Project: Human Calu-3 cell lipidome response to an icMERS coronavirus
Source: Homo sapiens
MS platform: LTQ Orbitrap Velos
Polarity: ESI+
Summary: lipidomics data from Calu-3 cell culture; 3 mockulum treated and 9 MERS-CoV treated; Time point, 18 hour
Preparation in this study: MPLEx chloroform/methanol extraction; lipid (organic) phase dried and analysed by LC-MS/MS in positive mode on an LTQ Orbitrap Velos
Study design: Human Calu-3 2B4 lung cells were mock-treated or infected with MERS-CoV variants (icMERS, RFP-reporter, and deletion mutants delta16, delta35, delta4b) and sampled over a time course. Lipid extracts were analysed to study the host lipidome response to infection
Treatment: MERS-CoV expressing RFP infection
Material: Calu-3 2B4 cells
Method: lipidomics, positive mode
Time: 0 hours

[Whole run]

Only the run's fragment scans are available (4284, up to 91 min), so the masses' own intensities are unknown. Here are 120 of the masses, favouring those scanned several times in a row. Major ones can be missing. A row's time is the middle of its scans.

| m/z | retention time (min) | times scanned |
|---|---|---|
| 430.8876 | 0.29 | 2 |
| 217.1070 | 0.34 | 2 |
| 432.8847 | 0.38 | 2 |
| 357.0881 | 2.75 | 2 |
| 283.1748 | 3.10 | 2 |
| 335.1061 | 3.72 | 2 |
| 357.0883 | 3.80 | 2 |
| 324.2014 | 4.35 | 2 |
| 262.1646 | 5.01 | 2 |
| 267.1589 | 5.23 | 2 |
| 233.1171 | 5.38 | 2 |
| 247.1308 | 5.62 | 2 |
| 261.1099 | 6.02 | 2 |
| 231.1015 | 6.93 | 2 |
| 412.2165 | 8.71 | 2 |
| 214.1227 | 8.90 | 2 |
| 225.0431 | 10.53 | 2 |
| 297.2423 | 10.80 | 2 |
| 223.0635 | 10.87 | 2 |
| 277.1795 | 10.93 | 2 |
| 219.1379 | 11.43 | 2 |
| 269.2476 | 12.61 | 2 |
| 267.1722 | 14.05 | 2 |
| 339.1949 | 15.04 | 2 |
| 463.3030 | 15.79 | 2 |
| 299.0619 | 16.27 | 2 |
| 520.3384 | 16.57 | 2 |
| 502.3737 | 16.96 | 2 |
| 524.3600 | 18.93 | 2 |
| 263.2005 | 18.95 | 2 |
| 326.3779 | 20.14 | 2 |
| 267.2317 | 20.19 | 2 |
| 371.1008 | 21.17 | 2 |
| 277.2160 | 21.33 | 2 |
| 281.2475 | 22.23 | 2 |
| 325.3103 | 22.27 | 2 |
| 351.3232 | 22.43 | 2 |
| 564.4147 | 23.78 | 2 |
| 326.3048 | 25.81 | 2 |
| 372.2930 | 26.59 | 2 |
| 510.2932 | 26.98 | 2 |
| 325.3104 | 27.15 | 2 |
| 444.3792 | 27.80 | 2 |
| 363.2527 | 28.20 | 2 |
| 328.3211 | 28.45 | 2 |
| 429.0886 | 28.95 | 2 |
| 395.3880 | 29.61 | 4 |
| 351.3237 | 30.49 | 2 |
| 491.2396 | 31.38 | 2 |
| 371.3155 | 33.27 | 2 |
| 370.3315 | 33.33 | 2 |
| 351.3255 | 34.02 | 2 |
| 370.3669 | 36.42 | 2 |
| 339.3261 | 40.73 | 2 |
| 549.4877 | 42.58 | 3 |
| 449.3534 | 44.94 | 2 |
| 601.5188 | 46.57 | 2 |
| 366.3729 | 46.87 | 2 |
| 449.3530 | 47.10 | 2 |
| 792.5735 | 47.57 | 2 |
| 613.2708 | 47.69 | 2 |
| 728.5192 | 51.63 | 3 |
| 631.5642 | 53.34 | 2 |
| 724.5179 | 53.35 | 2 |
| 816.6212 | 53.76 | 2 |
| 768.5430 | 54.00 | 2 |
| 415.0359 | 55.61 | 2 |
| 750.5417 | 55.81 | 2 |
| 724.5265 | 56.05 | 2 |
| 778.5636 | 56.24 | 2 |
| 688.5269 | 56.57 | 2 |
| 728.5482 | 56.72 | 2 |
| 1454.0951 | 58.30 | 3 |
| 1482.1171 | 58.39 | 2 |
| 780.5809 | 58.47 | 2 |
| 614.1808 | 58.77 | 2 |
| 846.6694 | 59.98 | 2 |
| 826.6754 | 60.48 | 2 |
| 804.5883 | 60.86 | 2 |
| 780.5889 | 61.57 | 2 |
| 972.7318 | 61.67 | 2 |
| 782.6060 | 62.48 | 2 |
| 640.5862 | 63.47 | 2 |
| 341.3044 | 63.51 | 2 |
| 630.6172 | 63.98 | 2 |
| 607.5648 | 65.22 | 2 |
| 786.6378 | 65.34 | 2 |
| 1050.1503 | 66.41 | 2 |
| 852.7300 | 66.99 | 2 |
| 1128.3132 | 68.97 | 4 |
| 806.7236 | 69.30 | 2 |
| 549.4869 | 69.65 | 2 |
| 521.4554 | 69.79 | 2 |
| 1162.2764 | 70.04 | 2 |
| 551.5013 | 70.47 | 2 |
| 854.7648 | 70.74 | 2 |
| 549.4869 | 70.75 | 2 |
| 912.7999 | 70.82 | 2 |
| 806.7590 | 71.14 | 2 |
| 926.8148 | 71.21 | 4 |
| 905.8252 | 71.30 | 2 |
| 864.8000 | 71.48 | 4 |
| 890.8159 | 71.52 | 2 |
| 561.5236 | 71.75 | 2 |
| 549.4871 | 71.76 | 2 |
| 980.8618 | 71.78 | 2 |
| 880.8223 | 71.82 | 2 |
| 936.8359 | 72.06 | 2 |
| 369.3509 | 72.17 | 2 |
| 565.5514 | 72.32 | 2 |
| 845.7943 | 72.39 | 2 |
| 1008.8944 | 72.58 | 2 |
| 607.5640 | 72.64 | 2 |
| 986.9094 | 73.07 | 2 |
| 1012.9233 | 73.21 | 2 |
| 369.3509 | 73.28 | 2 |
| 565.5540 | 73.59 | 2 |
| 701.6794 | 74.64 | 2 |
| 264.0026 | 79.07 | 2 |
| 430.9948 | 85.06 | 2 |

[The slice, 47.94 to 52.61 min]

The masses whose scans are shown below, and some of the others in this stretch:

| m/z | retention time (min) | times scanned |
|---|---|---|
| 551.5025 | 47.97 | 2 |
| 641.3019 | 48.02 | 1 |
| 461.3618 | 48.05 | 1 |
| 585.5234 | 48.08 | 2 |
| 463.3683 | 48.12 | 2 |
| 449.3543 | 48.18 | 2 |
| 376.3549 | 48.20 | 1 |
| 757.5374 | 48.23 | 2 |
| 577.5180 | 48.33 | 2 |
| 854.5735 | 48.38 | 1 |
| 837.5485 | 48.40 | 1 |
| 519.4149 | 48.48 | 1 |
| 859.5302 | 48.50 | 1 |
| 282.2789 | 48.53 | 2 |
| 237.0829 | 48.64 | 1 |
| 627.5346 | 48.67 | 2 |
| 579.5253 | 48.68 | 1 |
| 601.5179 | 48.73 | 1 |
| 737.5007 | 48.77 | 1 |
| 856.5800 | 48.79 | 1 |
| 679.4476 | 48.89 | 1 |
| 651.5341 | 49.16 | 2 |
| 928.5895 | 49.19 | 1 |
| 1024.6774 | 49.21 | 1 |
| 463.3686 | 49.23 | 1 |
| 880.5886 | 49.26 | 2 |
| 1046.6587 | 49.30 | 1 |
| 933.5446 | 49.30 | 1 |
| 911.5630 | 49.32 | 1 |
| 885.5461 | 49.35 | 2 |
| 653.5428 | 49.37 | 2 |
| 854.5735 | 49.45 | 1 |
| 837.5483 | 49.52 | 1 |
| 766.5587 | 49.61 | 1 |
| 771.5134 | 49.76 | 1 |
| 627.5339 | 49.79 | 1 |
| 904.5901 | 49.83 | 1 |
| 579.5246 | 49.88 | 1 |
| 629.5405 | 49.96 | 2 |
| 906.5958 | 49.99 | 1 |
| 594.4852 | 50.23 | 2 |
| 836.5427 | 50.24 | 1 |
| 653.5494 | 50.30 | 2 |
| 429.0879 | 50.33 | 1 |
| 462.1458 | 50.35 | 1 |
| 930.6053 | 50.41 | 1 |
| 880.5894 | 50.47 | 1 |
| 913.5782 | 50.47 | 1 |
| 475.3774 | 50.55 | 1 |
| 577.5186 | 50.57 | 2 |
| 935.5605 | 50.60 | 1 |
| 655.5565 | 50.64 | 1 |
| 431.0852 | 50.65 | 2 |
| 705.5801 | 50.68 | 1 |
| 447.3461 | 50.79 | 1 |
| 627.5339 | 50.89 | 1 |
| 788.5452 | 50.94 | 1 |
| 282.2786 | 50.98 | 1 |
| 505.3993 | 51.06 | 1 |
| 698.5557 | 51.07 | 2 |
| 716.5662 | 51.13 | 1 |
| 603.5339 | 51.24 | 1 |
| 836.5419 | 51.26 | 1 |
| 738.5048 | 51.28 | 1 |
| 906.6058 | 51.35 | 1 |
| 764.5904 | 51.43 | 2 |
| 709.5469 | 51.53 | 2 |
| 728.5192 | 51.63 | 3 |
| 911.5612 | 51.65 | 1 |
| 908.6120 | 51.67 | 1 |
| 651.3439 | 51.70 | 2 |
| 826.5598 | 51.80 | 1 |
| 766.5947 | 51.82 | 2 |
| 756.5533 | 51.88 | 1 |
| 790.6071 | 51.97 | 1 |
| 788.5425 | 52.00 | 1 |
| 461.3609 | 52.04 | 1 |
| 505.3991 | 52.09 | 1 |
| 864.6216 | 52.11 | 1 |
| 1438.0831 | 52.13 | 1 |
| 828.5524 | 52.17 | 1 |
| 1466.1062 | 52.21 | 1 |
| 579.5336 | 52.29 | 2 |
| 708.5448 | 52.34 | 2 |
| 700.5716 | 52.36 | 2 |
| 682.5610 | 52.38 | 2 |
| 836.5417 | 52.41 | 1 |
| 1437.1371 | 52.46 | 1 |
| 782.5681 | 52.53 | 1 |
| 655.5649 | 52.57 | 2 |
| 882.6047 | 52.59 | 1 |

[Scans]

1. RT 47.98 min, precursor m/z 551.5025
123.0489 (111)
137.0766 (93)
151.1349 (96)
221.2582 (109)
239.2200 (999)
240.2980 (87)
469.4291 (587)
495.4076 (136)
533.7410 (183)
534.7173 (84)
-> Ion formula C35H67O4+; adduct and structure open. A better scan would help confirm this.

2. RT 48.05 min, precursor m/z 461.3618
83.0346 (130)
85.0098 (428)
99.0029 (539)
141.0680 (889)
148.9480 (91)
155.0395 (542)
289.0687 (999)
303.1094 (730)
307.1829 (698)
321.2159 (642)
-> Ion formula probably C29H49O4+. This ion alone may not settle the call. Some main peaks are unassigned, so the spectrum may be mixed.

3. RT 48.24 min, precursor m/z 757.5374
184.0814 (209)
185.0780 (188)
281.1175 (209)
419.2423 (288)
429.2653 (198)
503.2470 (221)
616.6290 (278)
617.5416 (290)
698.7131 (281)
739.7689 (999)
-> Ion formula probably C42H78O9P+. A better scan would help confirm this. Some main peaks are unassigned, so the spectrum may be mixed.

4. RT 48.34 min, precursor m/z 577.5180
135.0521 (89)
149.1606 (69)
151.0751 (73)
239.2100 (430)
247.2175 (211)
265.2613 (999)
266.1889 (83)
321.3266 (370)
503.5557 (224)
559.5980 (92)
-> Ion formula C37H69O4+; adduct and structure open. A better scan would help confirm this.

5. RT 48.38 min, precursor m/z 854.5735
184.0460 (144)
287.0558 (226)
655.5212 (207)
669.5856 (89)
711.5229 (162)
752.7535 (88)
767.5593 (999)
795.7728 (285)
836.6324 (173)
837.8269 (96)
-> Ion formula probably C43H85NO13P+. A better scan would help confirm this.

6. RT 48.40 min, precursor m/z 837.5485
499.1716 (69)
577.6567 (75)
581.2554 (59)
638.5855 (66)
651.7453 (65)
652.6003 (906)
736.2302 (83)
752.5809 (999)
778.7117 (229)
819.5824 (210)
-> Ion formula probably C43H82O13P+. This ion alone may not settle the call. Some main peaks are unassigned, so the spectrum may be mixed.

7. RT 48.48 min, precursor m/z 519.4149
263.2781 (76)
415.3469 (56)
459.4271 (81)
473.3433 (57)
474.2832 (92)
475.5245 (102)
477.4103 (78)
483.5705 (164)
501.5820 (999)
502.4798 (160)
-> Ion formula probably C31H55N2O4+. A better scan would help confirm this. Some main peaks are unassigned, so the spectrum may be mixed.

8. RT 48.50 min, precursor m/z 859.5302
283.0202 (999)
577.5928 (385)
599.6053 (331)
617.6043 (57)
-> Tentatively the lipid PI 34:1 (C43H81O13P, [M+Na]+). A better scan would help confirm this. Confidence 0.62.
Peaks: 577.5928 C39H77O2+

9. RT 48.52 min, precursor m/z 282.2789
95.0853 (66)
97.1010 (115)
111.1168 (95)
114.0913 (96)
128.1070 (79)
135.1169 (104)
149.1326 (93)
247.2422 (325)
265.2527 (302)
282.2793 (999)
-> Tentatively the lipid FA 18:1 amide (C18H35NO, [M+H]+). Confidence 0.61.
Peaks: 95.0853 C7H11+ (C11H25NO lost); 97.1010 C7H13+ (C11H23NO lost); 111.1168 C8H15+ (C10H21NO lost); 114.0913 C6H12NO+ (C12H24 lost); 128.1070 C7H14NO+ (C11H22 lost); 135.1169 C10H15+; 149.1326 C11H17+; 247.2422 C18H31+ (H2O + NH3 lost); 265.2527 C18H33O+ (NH3 lost); 282.2793 precursor

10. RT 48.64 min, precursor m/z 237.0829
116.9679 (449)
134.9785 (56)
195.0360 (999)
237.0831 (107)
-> Reads as inorganic or metal-containing ion. Confidence 0.93.

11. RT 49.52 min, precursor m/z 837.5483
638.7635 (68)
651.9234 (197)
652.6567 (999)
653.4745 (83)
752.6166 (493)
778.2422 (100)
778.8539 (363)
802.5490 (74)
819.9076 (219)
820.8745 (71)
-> Ion formula probably C46H79NO10P+. The selected precursor is its M+1 isotope peak.

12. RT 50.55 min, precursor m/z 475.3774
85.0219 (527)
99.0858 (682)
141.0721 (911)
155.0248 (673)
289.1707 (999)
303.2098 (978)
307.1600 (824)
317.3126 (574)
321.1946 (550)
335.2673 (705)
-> Ion formula C30H51O4+; adduct and structure open. A better scan would help confirm this. Some main peaks are unassigned, so the spectrum may be mixed.

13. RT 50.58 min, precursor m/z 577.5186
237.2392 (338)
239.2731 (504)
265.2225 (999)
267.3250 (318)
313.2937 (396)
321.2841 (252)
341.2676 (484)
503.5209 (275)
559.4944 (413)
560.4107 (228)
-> Ion formula probably C37H69O4+.

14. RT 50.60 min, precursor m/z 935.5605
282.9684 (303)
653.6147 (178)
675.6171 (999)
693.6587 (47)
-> Ion formula probably C49H85NaO13P+.

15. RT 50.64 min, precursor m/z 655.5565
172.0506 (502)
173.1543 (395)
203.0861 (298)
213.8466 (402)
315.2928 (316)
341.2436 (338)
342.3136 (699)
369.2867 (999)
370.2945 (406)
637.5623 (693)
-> Ion formula probably C43H73O4+. The selected precursor is its M+2 isotope peak.

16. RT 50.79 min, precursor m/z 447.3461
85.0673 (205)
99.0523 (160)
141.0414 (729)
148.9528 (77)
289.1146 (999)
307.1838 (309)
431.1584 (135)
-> Ion formula probably C28H47O4+. A better scan would help confirm this. Some main peaks are unassigned, so the spectrum may be mixed.

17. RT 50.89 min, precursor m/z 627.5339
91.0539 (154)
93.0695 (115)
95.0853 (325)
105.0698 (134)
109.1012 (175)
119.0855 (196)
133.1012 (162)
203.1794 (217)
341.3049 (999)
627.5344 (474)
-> Ion formula probably C41H71O4+.
Peaks: 91.0539 C7H7+; 93.0695 C7H9+; 95.0853 C7H11+; 105.0698 C8H9+; 109.1012 C8H13+; 119.0855 C9H11+; 133.1012 C10H13+; 203.1794 C15H23+; 341.3049 C21H41O3+; 627.5344 precursor

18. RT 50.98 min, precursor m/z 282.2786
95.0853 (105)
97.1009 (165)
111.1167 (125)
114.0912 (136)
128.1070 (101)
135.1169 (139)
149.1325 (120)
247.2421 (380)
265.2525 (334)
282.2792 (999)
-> Tentatively the lipid FA 18:1 amide (C18H35NO, [M+H]+). Confidence 0.61.
Peaks: 95.0853 C7H11+ (C11H25NO lost); 97.1009 C7H13+ (C11H23NO lost); 111.1167 C8H15+ (C10H21NO lost); 114.0912 C6H12NO+ (C12H24 lost); 128.1070 C7H14NO+ (C11H22 lost); 135.1169 C10H15+; 149.1325 C11H17+; 247.2421 C18H31+ (H2O + NH3 lost); 265.2525 C18H33O+ (NH3 lost); 282.2792 precursor

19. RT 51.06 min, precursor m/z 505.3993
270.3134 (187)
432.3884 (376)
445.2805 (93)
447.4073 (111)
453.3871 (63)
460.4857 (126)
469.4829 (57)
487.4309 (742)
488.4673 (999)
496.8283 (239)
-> Ion formula C30H53N2O4+; adduct and structure open. A better scan would help confirm this. Some main peaks are unassigned, so the spectrum may be mixed.

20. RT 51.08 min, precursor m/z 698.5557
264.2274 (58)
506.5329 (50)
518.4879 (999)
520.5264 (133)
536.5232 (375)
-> Ion formula C40H76NO8+; adduct and structure open. A better scan would help confirm this.

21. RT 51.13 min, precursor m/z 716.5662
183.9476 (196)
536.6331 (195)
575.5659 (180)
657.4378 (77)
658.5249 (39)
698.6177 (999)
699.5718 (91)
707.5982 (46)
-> Ion formula probably C40H78NO9+. A better scan would help confirm this. Some main peaks are unassigned, so the spectrum may be mixed.

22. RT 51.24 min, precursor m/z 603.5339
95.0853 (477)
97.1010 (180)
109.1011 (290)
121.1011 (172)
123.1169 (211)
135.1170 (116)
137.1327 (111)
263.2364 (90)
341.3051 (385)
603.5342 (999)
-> Ion C39H71O4+, likely [M+H-H2O]+ of C39H72O5; structure open. Confidence 0.90. Likely class: Glycerolipids.
Peaks: 95.0853 C7H11+; 97.1010 C7H13+; 109.1011 C8H13+; 121.1011 C9H13+; 123.1169 C9H15+; 135.1170 C10H15+; 137.1327 C10H17+; 263.2364 C18H31O+; 341.3051 C21H41O3+; 603.5342 precursor

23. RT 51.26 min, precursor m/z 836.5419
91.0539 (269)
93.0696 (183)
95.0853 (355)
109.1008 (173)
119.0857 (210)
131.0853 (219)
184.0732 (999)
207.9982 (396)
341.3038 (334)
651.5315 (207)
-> [M+H]+ of PS 40:6, C46H78NO10P. Confidence 0.96.
Peaks: 91.0539 C7H7+; 93.0696 C7H9+; 95.0853 C7H11+; 109.1008 C8H13+; 119.0857 C9H11+; 131.0853 C10H11+; 184.0732 C5H15NO4P+; 341.3038 C21H41O3+

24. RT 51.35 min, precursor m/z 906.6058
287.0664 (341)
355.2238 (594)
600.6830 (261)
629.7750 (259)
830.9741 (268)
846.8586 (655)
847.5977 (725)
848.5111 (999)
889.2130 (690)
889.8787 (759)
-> Ion formula probably C47H89NO13P+. Some main peaks are unassigned, so the spectrum may be mixed.

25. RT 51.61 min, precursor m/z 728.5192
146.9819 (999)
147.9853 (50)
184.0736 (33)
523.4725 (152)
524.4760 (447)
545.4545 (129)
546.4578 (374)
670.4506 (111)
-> Ion C38H76NNaO8P+, likely [M+Na]+ of C38H76NO8P; structure open. Confidence 0.86.
Peaks: 146.9819 C2H5NaO4P+; 523.4725 C33H63O4+

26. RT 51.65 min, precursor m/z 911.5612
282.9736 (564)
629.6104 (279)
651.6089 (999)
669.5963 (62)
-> Ion C47H85NaO13P+, likely [M+Na]+ of C47H85O13P; structure open. A better scan would help confirm this. Confidence 0.75.
Peaks: 651.6089 C45H79O2+

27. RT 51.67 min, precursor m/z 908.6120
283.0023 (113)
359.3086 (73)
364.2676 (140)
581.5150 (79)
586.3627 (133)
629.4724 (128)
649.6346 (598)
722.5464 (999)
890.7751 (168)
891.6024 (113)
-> Ion formula probably C47H89NO13P+. The selected precursor is its M+2 isotope peak. Confidence 0.63.

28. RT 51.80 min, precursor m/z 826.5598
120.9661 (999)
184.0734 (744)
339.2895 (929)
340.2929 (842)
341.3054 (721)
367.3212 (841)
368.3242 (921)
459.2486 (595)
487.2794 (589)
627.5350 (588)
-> Ion formula probably C45H81NO10P+. A better scan would help confirm this.

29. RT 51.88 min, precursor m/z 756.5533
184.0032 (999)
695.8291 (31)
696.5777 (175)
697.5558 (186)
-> Tentatively the lipid PC 34:3 (C42H78NO8P, [M+H]+). A better scan would help confirm this. Confidence 0.66.
Peaks: 697.5558 C41H78O6P+ (CHNO2 lost)

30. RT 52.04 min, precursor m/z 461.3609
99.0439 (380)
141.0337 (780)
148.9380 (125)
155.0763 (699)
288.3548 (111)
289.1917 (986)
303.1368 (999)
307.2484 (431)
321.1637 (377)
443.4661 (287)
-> Ion formula C29H49O4+; adduct and structure open. A better scan would help confirm this. Some main peaks are unassigned, so the spectrum may be mixed.

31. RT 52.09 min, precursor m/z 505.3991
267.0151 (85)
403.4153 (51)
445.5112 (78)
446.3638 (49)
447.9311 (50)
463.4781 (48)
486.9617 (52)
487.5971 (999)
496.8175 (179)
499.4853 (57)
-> Ion formula probably C30H53N2O4+. A better scan would help confirm this. Some main peaks are unassigned, so the spectrum may be mixed.

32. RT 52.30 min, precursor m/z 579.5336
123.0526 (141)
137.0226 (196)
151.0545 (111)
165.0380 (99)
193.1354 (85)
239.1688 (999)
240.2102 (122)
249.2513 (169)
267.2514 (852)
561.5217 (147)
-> Ion formula C37H71O4+; adduct and structure open. A better scan would help confirm this.

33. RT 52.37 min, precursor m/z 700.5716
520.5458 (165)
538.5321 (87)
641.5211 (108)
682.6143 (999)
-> Ion formula C40H78NO8+; adduct and structure open. A better scan would help confirm this. Some main peaks are unassigned, so the spectrum may be mixed.

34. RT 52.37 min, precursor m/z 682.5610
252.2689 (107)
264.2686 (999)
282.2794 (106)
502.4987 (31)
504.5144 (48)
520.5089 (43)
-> Likely the lipid HexCer 34:1;O2 (C40H77NO8, [M+H-H2O]+). Confidence 0.81.
Peaks: 252.2689 C17H34N+; 264.2686 C18H34N+; 282.2794 C18H36NO+; 504.5144 C34H66NO+ (C6H10O6 lost); 520.5089 C34H66NO2+ (C6H10O5 lost)

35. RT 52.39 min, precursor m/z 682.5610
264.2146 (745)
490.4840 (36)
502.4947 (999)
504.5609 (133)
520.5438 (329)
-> Reads as inorganic or metal-containing ion. A better scan would help confirm this. Confidence 0.78.

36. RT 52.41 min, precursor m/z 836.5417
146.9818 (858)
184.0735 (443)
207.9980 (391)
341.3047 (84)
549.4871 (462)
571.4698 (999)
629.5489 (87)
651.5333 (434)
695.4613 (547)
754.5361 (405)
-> Likely the lipid PS 40:6 (C46H78NO10P, [M+H]+). Confidence 0.78.
Peaks: 184.0735 C5H15NO4P+; 341.3047 C21H41O3+; 549.4871 C35H65O4+; 571.4698 C37H63O4+; 629.5489 C41H73O4+; 754.5361 C42H77NO8P+ (C4H2O2 lost)

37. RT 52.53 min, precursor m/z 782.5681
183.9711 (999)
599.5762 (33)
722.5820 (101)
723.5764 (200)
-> Ion formula probably C44H81NO8P+. Some main peaks are unassigned, so the spectrum may be mixed.

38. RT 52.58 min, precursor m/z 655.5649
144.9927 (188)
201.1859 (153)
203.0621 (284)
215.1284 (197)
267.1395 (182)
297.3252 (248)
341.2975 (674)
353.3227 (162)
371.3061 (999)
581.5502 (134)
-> Ion formula C43H75O4+; adduct and structure open. A better scan would help confirm this.

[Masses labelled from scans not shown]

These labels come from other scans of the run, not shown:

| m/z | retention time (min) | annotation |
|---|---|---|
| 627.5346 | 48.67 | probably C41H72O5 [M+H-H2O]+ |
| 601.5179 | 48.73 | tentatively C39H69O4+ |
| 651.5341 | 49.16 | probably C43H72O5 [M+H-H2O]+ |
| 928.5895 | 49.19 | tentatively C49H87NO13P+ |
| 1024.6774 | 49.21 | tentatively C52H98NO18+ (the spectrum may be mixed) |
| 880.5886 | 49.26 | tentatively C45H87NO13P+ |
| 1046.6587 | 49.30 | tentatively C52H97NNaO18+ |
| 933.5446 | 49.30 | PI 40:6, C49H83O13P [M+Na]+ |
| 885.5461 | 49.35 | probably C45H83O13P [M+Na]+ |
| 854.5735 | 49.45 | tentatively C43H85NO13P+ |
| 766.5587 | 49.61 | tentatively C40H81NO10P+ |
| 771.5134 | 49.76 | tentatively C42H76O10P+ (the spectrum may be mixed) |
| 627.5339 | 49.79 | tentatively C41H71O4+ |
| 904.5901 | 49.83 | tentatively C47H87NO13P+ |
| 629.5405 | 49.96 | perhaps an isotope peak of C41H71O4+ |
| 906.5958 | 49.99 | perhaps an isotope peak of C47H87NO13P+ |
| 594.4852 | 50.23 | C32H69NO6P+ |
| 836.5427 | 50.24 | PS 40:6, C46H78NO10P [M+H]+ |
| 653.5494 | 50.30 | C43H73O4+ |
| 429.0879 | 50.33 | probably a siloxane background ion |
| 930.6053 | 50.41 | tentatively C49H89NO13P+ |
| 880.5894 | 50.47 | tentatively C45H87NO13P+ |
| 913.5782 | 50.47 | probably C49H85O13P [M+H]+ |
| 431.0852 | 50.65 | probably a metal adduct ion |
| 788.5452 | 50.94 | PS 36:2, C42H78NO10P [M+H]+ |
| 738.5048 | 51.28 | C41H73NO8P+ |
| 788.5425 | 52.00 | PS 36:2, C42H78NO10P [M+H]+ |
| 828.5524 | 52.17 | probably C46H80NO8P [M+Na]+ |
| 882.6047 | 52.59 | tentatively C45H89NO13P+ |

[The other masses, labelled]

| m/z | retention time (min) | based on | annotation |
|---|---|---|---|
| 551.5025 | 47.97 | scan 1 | probably C35H67O4+ |
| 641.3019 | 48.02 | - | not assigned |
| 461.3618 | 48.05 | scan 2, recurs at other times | tentatively C29H49O4+ (the spectrum may be mixed) (perhaps background, or a peak's tail) |
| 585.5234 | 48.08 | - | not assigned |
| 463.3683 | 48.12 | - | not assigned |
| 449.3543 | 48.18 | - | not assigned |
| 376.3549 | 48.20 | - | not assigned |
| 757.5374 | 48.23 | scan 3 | tentatively C42H78O9P+ (the spectrum may be mixed) |
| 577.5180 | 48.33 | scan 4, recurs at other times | probably C37H69O4+ (perhaps background, or a peak's tail) |
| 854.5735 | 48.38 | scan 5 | tentatively C43H85NO13P+ |
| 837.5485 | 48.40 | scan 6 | tentatively C43H82O13P+ (the spectrum may be mixed) |
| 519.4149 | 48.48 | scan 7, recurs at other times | tentatively C31H55N2O4+ (the spectrum may be mixed) (perhaps background, or a peak's tail) |
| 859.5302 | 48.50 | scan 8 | tentatively PI 34:1, C43H81O13P [M+Na]+ |
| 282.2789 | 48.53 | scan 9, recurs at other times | tentatively FA 18:1 amide, C18H35NO [M+H]+, usually a lab contaminant (perhaps background, or a peak's tail) |
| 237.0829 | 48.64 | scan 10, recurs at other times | probably an inorganic or metal-containing ion (perhaps background, or a peak's tail) |
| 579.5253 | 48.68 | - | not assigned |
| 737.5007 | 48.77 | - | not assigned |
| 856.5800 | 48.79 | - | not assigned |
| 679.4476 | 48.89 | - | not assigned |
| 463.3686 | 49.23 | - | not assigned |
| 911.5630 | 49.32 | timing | probably [M+H]+ of the molecule that gives 933.5446 (PI 40:6) |
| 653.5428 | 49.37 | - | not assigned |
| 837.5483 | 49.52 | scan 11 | perhaps an isotope peak of C46H79NO10P+ |
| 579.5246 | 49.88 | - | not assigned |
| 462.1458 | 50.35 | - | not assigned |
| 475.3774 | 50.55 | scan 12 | probably C30H51O4+ (the spectrum may be mixed) |
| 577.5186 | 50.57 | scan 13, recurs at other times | tentatively C37H69O4+ (perhaps background, or a peak's tail) |
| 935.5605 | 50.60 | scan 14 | tentatively C49H85NaO13P+ |
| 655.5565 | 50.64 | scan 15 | perhaps an isotope peak of C43H73O4+ |
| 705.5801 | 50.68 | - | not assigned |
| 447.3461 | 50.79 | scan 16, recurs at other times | tentatively C28H47O4+ (the spectrum may be mixed) (perhaps background, or a peak's tail) |
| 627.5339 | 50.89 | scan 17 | tentatively C41H71O4+ |
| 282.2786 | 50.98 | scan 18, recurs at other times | tentatively FA 18:1 amide, C18H35NO [M+H]+, usually a lab contaminant (perhaps background, or a peak's tail) |
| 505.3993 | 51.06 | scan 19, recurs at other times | probably C30H53N2O4+ (the spectrum may be mixed) (perhaps background, or a peak's tail) |
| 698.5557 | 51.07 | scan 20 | probably C40H76NO8+ |
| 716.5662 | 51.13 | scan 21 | tentatively C40H78NO9+ (the spectrum may be mixed) |
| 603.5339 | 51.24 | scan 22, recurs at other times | probably C39H72O5 [M+H-H2O]+ (perhaps background, or a peak's tail) |
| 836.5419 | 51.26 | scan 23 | PS 40:6, C46H78NO10P [M+H]+ |
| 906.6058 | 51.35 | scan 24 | tentatively C47H89NO13P+ (the spectrum may be mixed) |
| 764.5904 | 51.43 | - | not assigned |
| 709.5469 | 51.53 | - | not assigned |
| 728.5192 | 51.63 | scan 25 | probably C38H76NO8P [M+Na]+ |
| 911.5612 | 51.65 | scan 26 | probably C47H85O13P [M+Na]+ |
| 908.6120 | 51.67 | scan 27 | perhaps an isotope peak of C47H89NO13P+ |
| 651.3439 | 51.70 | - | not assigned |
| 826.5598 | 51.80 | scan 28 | tentatively C45H81NO10P+ |
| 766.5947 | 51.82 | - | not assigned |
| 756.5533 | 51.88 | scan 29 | tentatively PC 34:3, C42H78NO8P [M+H]+ |
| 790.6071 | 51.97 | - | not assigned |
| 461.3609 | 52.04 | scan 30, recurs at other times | probably C29H49O4+ (the spectrum may be mixed) (perhaps background, or a peak's tail) |
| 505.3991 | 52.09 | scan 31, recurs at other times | tentatively C30H53N2O4+ (the spectrum may be mixed) (perhaps background, or a peak's tail) |
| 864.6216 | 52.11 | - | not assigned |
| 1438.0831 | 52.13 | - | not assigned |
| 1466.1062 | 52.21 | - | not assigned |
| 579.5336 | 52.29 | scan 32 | probably C37H71O4+ |
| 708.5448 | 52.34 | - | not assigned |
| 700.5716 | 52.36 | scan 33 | probably C40H78NO8+ (the spectrum may be mixed) |
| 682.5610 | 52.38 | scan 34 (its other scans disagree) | likely HexCer 34:1;O2, C40H77NO8 [M+H-H2O]+ |
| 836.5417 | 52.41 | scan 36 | likely PS 40:6, C46H78NO10P [M+H]+ |
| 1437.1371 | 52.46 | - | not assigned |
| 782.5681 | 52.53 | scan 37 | tentatively C44H81NO8P+ (the spectrum may be mixed) |
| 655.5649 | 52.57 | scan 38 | probably C43H75O4+ |

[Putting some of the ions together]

- At 49.30 min, 2 masses probably come from one molecule, PI 40:6 (C49H83O13P): 933.5446 [M+Na]+ and 911.5630 [M+H]+.